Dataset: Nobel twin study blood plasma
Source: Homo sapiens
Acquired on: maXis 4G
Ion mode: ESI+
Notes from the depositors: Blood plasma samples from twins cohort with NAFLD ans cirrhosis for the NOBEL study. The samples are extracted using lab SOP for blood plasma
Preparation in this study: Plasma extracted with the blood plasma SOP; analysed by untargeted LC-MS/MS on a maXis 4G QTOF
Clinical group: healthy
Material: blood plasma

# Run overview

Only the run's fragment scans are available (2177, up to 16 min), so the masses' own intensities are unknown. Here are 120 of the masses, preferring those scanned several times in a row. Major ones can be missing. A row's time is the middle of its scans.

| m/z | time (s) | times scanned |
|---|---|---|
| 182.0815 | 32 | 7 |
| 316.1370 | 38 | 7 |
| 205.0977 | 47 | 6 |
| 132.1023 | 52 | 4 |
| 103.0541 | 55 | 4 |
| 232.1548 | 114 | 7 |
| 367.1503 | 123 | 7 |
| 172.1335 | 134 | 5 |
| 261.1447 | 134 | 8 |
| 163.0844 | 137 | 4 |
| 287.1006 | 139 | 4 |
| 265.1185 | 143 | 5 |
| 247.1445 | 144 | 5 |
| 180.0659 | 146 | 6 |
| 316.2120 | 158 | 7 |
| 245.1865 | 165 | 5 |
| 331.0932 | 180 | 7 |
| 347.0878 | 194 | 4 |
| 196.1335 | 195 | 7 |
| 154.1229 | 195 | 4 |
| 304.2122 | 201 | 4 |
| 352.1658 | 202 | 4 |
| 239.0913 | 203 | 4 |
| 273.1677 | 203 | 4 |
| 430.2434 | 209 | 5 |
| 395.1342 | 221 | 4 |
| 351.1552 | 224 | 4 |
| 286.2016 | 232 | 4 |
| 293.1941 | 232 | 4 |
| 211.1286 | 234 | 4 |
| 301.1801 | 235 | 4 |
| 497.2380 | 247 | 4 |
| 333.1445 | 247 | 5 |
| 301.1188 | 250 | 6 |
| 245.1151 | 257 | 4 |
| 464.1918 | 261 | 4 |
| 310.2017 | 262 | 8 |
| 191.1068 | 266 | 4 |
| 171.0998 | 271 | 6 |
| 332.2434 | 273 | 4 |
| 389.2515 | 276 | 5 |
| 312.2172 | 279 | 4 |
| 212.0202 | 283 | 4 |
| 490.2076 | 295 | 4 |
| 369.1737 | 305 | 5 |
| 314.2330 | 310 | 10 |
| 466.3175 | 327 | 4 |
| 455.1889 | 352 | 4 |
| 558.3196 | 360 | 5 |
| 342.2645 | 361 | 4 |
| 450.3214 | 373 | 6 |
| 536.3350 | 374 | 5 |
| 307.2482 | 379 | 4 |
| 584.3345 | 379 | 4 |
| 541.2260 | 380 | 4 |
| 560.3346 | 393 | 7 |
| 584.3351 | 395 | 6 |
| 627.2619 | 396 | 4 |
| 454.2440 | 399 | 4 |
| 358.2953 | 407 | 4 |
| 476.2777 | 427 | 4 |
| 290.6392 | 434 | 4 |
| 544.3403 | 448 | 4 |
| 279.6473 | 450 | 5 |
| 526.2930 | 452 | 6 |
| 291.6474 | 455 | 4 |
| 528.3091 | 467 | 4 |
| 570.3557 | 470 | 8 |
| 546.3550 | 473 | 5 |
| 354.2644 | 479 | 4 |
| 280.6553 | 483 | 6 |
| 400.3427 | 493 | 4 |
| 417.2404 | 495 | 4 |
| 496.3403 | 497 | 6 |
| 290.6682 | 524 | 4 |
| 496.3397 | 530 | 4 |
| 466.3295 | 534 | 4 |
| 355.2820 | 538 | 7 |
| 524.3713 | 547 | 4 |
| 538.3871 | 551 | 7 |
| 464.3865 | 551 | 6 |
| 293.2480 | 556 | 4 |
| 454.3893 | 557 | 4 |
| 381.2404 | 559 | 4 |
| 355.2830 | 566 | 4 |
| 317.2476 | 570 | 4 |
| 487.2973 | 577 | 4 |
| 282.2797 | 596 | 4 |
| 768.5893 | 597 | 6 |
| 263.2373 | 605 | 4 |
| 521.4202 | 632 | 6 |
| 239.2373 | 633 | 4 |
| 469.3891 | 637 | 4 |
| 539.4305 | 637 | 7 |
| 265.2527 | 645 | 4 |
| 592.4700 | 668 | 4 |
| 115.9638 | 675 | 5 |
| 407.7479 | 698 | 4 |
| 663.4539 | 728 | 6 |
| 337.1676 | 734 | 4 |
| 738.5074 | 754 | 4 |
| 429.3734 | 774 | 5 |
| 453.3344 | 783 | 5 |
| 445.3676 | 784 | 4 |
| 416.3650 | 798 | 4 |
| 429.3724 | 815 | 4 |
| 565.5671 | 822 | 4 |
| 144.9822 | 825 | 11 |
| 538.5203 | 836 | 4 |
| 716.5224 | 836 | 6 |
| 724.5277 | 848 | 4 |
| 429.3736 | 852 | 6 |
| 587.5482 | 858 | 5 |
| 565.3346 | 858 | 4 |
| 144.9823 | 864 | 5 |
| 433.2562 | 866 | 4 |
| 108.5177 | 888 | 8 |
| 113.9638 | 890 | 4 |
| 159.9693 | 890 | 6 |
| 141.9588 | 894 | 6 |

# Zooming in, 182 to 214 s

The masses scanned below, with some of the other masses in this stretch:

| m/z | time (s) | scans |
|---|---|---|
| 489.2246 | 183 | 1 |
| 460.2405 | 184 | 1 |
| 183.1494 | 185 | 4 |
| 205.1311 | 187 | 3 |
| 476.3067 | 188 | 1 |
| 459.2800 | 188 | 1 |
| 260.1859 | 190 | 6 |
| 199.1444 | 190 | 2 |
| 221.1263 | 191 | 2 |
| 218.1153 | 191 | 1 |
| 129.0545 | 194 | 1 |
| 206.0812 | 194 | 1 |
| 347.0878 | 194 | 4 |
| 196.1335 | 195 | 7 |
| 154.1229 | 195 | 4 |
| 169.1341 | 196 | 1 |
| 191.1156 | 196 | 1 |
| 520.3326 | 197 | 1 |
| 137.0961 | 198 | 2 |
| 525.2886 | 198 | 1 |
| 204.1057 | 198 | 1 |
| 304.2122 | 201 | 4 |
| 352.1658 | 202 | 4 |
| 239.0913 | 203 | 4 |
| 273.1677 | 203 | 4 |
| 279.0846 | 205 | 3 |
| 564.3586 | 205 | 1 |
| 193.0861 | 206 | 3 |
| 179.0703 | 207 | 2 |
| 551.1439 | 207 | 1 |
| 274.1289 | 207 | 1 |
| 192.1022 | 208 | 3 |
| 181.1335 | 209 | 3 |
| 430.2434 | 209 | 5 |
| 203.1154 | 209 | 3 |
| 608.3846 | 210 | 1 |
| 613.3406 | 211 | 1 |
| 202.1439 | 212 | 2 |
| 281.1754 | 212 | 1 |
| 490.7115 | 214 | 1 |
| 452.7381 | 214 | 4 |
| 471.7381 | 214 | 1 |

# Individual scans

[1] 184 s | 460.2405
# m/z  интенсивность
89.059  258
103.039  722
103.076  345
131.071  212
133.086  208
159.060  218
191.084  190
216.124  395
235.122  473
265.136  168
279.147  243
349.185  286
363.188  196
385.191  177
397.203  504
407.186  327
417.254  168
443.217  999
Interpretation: Small ions: 133.086 C6H13O3+, 131.071 C6H11O3+, 103.076 C5H11O2+, 103.039 C4H7O3+, 89.059 C4H9O2+. Formula: undetermined. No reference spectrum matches.

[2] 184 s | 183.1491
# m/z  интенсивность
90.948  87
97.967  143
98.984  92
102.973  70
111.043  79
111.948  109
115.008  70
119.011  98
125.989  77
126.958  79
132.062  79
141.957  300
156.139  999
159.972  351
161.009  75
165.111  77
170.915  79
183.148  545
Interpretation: Ion C10H19N2O+, likely [M+H]+ of C10H18N2O; structure open. This scan alone may not settle the call. (p = 0.86).
Peak formulas, by exact mass: 156.139 C9H18NO+; 183.148 C10H19N2O+ precursor

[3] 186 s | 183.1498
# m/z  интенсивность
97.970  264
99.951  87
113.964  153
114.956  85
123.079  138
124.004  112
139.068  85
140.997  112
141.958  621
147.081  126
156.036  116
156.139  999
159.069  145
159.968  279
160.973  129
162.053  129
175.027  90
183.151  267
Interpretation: The ion is C10H19N2O+. This scan alone may not settle the call. Much of the strong signal is not assigned to this ion.

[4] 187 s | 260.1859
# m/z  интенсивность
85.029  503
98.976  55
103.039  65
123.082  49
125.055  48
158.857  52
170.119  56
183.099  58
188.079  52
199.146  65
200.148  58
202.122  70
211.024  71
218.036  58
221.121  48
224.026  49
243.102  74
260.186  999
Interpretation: The ion is C13H26NO4+.

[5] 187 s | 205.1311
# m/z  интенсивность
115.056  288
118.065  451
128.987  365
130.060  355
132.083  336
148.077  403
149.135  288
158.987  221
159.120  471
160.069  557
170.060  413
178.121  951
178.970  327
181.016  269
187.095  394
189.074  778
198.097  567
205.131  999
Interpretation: The ion is C10H18N2NaO+. This scan alone may not settle the call. Much of the strong signal is not assigned to this ion.

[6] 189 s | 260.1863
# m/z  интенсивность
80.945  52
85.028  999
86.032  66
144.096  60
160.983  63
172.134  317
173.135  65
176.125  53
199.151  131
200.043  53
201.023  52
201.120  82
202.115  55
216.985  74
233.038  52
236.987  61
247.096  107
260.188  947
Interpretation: Small ions: 172.134 C9H18NO2+, 85.028 C4H5O2+. Tentative formulas, best first: C13H26NO4+, score 0.14. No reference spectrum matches.

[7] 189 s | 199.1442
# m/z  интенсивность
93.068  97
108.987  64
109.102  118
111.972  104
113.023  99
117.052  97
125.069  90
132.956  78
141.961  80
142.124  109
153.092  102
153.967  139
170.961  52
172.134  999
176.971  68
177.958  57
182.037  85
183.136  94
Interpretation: Ion formula probably C10H19N2O2+. (p = 0.74).
Peak formulas, by exact mass: 109.102 C8H13+; 153.092 C9H13O2+; 172.134 C9H18NO2+

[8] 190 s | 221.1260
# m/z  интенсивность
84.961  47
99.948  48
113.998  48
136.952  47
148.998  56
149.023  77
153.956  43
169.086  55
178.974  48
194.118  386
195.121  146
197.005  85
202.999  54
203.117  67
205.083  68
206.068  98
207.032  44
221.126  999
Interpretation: Ion formula probably C10H18N2NaO2+. Another ion of the same compound would help confirm this.

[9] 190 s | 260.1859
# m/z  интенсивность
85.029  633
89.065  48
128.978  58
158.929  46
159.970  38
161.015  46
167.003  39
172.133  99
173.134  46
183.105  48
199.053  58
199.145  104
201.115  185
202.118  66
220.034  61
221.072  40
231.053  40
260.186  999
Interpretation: Ion formula probably C13H26NO4+. (p = 0.80).
Peak formulas, by exact mass: 85.029 C4H5O2+; 172.133 C9H18NO2+; 260.186 C13H26NO4+ precursor

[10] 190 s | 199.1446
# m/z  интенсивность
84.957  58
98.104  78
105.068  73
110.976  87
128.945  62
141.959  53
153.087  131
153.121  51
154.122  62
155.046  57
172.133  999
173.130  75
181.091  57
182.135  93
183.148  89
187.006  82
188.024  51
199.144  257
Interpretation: Ion formula probably C10H19N2O2+. This scan alone may not settle the call. (p = 0.73).
Peak formulas, by exact mass: 154.122 C9H16NO+; 172.133 C9H18NO2+; 199.144 C10H19N2O2+ precursor

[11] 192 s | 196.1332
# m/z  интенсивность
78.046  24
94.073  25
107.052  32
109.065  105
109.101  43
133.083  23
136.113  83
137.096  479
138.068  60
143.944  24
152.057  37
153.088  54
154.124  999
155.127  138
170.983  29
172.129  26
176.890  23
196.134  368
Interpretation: The ion is C11H18NO2+. This scan alone may not settle the call.

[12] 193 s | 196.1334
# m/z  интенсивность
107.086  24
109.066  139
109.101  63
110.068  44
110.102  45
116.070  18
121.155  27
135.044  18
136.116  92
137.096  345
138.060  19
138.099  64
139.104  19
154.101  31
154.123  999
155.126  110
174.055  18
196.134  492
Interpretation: The ion is C11H18NO2+. This scan alone may not settle the call. (p = 0.97).
Peak formulas, by exact mass: 109.101 C8H13+; 137.096 C9H13O+; 154.123 C9H16NO+; 196.134 C11H18NO2+ precursor

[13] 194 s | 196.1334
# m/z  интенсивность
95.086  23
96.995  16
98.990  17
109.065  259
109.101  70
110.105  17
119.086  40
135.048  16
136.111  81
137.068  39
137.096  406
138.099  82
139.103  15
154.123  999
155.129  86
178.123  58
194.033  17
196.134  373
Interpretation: The ion is C11H18NO2+. (p = 1.00).
Peak formulas, by exact mass: 109.065 C7H9O+; 109.101 C8H13+; 119.086 C9H11+; 136.111 C9H14N+; 137.096 C9H13O+; 154.123 C9H16NO+; 178.123 C11H16NO+; 196.134 C11H18NO2+ precursor

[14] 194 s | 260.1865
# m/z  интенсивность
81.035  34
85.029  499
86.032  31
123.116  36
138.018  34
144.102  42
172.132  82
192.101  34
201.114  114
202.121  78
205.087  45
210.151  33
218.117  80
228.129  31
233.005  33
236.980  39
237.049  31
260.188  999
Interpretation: Losses from the precursor: C3H9N to 201.114. Small ions: 144.102 C7H14NO2+, 123.116 C9H15+. Formula: undetermined. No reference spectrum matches.

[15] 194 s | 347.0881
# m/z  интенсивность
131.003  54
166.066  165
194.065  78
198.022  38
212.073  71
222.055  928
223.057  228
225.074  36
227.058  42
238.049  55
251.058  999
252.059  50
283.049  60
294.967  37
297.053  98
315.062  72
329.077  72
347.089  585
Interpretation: Tentatively COC(=O)c1c(C)nc(CO)c(C(=O)O)c1-c1ccccc1[N+](=O)[O-] or a related isomer (C16H14N2O7, [M+H]+). (p = 0.52).
Chance of each structure for C16H14N2O7 [M+H]+: COC(=O)c1c(C)nc(CO)c(C(=O)O)c1-c1ccccc1[N+](=O)[O-], p=0.35; COC(=O)c1c(C)nc(CO)c(C(=O)O)c1-c1cccc([N+](=O)[O-])c1 (in silico), p=0.04; none of these, p=0.61
Peak formulas, by exact mass: 166.066 C12H8N+; 222.055 C14H8NO2+; 251.058 C15H9NO3+•; 315.062 C15H11N2O6+; 329.077 C16H13N2O6+; 347.089 C16H15N2O7+ precursor

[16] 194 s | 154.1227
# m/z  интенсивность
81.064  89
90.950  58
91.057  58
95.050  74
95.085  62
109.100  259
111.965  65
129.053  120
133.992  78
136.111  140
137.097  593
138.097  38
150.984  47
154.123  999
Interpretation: The ion is C9H16NO+.

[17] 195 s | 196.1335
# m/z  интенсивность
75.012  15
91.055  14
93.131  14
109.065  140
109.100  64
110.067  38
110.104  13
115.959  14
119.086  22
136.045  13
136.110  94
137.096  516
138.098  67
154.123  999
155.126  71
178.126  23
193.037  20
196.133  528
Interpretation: The ion is C11H18NO2+. This scan alone may not settle the call. (p = 0.97).
Peak formulas, by exact mass: 109.065 C7H9O+; 137.096 C9H13O+; 154.123 C9H16NO+; 196.133 C11H18NO2+ precursor

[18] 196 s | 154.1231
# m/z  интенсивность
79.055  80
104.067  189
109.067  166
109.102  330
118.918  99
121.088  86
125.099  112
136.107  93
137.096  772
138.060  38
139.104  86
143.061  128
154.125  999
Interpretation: Losses from the precursor: NH3 to 137.096, CH3NO to 109.102. Small ions: 137.096 C9H13O+. Formula: undetermined. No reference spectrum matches.

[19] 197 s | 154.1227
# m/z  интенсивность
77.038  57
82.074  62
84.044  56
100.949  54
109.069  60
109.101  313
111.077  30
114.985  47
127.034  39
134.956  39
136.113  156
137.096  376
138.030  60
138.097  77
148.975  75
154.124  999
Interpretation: Ion C9H16NO+, likely [M+H]+ of C9H15NO; structure open. (p = 0.87).
Chance of each structure: gabapentin, NCC1(CC(=O)O)CCCCC1 as [M+H-H2O]+, p=0.07; 2,2,5,5-tetramethyl-1H-pyrrole-3-carbaldehyde, CC1(C)C=C(C=O)C(C)(C)N1 as [M+H]+, p=0.04; none of these, p=0.89
Peak formulas, by exact mass: 77.038 C6H5+; 84.044 C4H6NO+; 109.101 C8H13+; 137.096 C9H13O+; 154.124 C9H16NO+ precursor

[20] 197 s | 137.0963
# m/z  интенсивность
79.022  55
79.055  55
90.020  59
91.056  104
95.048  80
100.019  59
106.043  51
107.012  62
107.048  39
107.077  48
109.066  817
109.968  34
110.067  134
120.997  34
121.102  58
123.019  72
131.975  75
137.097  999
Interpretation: Comes out with scan 19, and together they fit one molecule, C9H15NO, as [M+H]+ there and [M+H-NH3]+ here. The ion is then C9H13O+.

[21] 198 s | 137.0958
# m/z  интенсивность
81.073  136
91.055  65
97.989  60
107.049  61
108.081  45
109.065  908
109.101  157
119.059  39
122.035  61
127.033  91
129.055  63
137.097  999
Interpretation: Elutes with scan 19, and together they fit one molecule, C9H15NO, as [M+H]+ there and [M+H-NH3]+ here. The ion is then C9H13O+.
Chance of each structure for C9H12O [M+H]+: 4-Methylphenetole, CCOc1ccc(C)cc1, p=0.10; 7-methyl-4,5,6,7-tetrahydro-1-benzofuran, CC1CCCc2ccoc21, p=0.03; 4,6-dimethylbicyclo[3.1.1]hept-3-en-2-one, CC1=CC(=O)C2CC1C2C, p=0.03; none of these, p=0.84
Peak formulas, by exact mass: 107.049 C7H7O+; 109.065 C7H9O+; 109.101 C8H13+; 137.097 C9H13O+ precursor

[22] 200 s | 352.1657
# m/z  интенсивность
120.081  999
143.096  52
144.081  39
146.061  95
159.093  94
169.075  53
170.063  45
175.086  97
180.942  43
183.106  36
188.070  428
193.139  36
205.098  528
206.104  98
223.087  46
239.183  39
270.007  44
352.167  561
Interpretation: Tentatively H-phe-trp-oh, NC(Cc1ccccc1)C(=O)NC(Cc1c[nH]c2ccccc12)C(=O)O or a related isomer (C20H21N3O3, [M+H]+). This scan alone may not settle the call. (p = 0.69).
Chance of each structure for C20H21N3O3 [M+H]+: H-phe-trp-oh, NC(Cc1ccccc1)C(=O)NC(Cc1c[nH]c2ccccc12)C(=O)O, p=0.39; none of these, p=0.61
Peak formulas, by exact mass: 120.081 C8H10N+; 175.086 C10H11N2O+; 188.070 C11H10NO2+; 205.098 C11H13N2O2+; 223.087 C14H11N2O+; 352.167 C20H22N3O3+ precursor

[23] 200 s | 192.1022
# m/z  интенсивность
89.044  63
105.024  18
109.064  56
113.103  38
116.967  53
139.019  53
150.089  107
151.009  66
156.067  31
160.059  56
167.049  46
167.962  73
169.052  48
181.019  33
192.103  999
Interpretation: Ion formula probably C11H14NO2+. This scan alone may not settle the call.

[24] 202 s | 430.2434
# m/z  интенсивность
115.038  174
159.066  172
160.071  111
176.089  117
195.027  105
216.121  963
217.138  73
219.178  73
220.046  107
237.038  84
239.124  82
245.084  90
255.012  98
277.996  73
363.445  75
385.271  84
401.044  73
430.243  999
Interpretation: Ion formula probably C21H36NO8+. This scan alone may not settle the call.

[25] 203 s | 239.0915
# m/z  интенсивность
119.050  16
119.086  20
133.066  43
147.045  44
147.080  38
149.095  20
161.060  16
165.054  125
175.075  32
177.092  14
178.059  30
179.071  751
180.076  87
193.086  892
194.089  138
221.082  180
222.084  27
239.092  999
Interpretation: Ion C12H15O5+, likely [M+H]+ of C12H14O5; structure open. (p = 0.79).
Chance of each structure for C12H14O5 [M+H]+: 3-carboxy-4-methyl-5-propylene-2-furanpropanoic acid, CC=Cc1oc(CCC(=O)O)c(C(=O)O)c1C, p=0.32; 3,4-dimethyl-5-carboxyethyl-2-furanacrylic acid, Cc1c(C=CC(=O)O)oc(CCC(=O)O)c1C, p=0.05; none of these, p=0.63
Peak formulas, by exact mass: 147.080 C10H11O+; 165.054 C9H9O3+; 179.071 C10H11O3+; 193.086 C11H13O3+; 239.092 C12H15O5+ precursor

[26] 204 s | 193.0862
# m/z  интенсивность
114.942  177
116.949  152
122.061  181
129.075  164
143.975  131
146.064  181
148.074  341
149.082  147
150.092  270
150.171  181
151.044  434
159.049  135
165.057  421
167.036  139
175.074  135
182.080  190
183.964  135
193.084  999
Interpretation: Ion formula probably C11H13O3+. This scan alone may not settle the call.

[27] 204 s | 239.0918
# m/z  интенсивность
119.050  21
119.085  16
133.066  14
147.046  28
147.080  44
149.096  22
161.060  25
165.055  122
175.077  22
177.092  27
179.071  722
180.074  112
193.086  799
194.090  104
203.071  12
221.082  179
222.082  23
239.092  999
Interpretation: Ion C12H15O5+, likely [M+H]+ of C12H14O5; structure open. (p = 0.79).
Chance of each structure for C12H14O5 [M+H]+: 3-carboxy-4-methyl-5-propylene-2-furanpropanoic acid, CC=Cc1oc(CCC(=O)O)c(C(=O)O)c1C, p=0.32; 3,4-dimethyl-5-carboxyethyl-2-furanacrylic acid, Cc1c(C=CC(=O)O)oc(CCC(=O)O)c1C, p=0.05; none of these, p=0.63
Peak formulas, by exact mass: 147.080 C10H11O+; 165.055 C9H9O3+; 179.071 C10H11O3+; 193.086 C11H13O3+; 239.092 C12H15O5+ precursor

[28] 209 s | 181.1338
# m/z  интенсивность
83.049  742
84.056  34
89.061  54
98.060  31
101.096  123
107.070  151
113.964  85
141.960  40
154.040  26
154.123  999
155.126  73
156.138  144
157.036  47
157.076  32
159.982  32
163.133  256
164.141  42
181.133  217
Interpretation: Ion C10H17N2O+, likely [M+H]+ of C10H16N2O; structure open. (p = 0.73).
Peak formulas, by exact mass: 83.049 C5H7O+; 101.096 C6H13O+; 154.123 C9H16NO+; 181.133 C10H17N2O+ precursor

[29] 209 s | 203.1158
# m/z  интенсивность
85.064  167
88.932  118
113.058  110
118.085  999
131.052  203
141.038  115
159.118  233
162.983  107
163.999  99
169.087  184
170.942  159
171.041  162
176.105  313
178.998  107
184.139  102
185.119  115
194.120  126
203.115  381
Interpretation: Elutes with scan 28, and the two masses fit one molecule, C10H16N2O, as [M+H]+ there and [M+Na]+ here. That would make the ion C10H16N2NaO+.

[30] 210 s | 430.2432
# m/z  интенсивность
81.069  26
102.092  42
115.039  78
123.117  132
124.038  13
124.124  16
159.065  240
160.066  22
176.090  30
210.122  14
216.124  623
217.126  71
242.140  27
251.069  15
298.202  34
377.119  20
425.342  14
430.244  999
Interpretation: Ion C21H36NO8+, likely [M+H]+ of C21H35NO8; structure open. (p = 0.96). Likely class: Carboxylic acids and derivatives.
Chance of each structure for C21H35NO8 [M+H]+: COC(=O)CCC(=O)OCCN1C(C)(C)CC(OC(=O)CCC(=O)OC)CC1(C)C, p=0.53; none of these, p=0.47
Peak formulas, by exact mass: 81.069 C6H9+; 102.092 C5H12NO+; 115.039 C5H7O3+; 123.117 C9H15+; 159.065 C7H11O4+; 216.124 C10H18NO4+; 298.202 C16H28NO4+; 430.244 C21H36NO8+ precursor

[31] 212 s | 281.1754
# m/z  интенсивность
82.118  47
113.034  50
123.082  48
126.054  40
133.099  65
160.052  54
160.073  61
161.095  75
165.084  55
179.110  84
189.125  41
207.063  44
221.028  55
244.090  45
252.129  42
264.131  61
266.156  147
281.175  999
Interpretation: Formula: undetermined. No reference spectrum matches.

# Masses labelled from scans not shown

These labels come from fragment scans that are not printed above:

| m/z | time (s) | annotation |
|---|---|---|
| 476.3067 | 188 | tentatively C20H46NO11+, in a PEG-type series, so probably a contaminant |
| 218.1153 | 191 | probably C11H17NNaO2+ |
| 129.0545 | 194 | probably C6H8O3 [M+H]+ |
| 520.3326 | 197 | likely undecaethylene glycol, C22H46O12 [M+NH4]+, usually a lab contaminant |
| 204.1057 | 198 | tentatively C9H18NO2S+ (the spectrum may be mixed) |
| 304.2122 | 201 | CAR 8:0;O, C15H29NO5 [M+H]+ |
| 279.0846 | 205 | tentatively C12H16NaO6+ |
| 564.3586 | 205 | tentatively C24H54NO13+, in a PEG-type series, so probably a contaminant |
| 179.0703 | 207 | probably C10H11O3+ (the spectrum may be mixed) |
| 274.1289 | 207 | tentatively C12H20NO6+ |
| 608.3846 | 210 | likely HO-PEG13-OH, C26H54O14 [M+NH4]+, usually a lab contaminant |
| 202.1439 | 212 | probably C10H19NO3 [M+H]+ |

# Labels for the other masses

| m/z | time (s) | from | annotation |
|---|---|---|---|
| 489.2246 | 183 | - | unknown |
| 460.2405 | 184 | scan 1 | unknown |
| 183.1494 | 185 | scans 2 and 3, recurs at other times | probably C10H18N2O [M+H]+ (perhaps background, or a peak's tail) |
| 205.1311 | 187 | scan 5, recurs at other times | probably C10H18N2NaO+ (the spectrum may be mixed) (perhaps background, or a peak's tail) |
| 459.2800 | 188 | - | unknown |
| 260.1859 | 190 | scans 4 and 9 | probably C13H26NO4+ |
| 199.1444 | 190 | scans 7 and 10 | tentatively C10H19N2O2+ |
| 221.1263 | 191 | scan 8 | tentatively C10H18N2NaO2+ |
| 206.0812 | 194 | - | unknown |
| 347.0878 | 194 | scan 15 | tentatively COC(=O)c1c(C)nc(CO)c(C(=O)O)c1-c1ccccc1[N+](=O)[O-] or an isomer, C16H14N2O7 [M+H]+ |
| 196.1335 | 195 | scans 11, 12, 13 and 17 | probably C11H18NO2+ |
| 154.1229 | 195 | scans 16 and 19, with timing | probably [M+NH4]+ of the molecule that gives 137.0961 (C9H12O) |
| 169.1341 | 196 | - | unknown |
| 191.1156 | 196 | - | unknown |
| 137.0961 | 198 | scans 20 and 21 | probably C9H12O [M+H]+ |
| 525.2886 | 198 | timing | probably [M+Na]+ of the molecule that gives 520.3326 (likely undecaethylene glycol), usually a lab contaminant |
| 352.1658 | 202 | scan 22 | tentatively H-phe-trp-oh or an isomer, C20H21N3O3 [M+H]+ |
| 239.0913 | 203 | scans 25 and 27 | probably C12H14O5 [M+H]+ |
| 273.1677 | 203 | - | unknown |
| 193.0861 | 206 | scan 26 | tentatively C11H13O3+ |
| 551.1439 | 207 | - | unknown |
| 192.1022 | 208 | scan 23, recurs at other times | tentatively C11H14NO2+ (perhaps background, or a peak's tail) |
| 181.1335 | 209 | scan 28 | probably C10H16N2O [M+H]+ |
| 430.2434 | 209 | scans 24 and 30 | probably C21H35NO8 [M+H]+ |
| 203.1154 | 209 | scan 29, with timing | probably [M+Na]+ of the molecule that gives 181.1335 (C10H16N2O) |
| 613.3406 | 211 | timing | probably [M+Na]+ of the molecule that gives 608.3846 (likely HO-PEG13-OH), usually a lab contaminant |
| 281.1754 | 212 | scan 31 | unknown |
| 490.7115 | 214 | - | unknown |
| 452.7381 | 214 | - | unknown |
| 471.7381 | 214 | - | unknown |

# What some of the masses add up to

- At 197 s, 2 masses probably come from one molecule, likely undecaethylene glycol (C22H46O12), usually a lab contaminant: 520.3326 [M+NH4]+ and 525.2886 [M+Na]+.
- At 198 s, 2 masses probably come from one molecule, C9H12O: 137.0961 [M+H]+ and 154.1229 [M+NH4]+.
- At 209 s, 2 masses probably come from one molecule, C10H16N2O: 181.1335 [M+H]+ and 203.1154 [M+Na]+.
- At 210 s, 2 masses probably come from one molecule, likely HO-PEG13-OH (C26H54O14), usually a lab contaminant: 608.3846 [M+NH4]+ and 613.3406 [M+Na]+.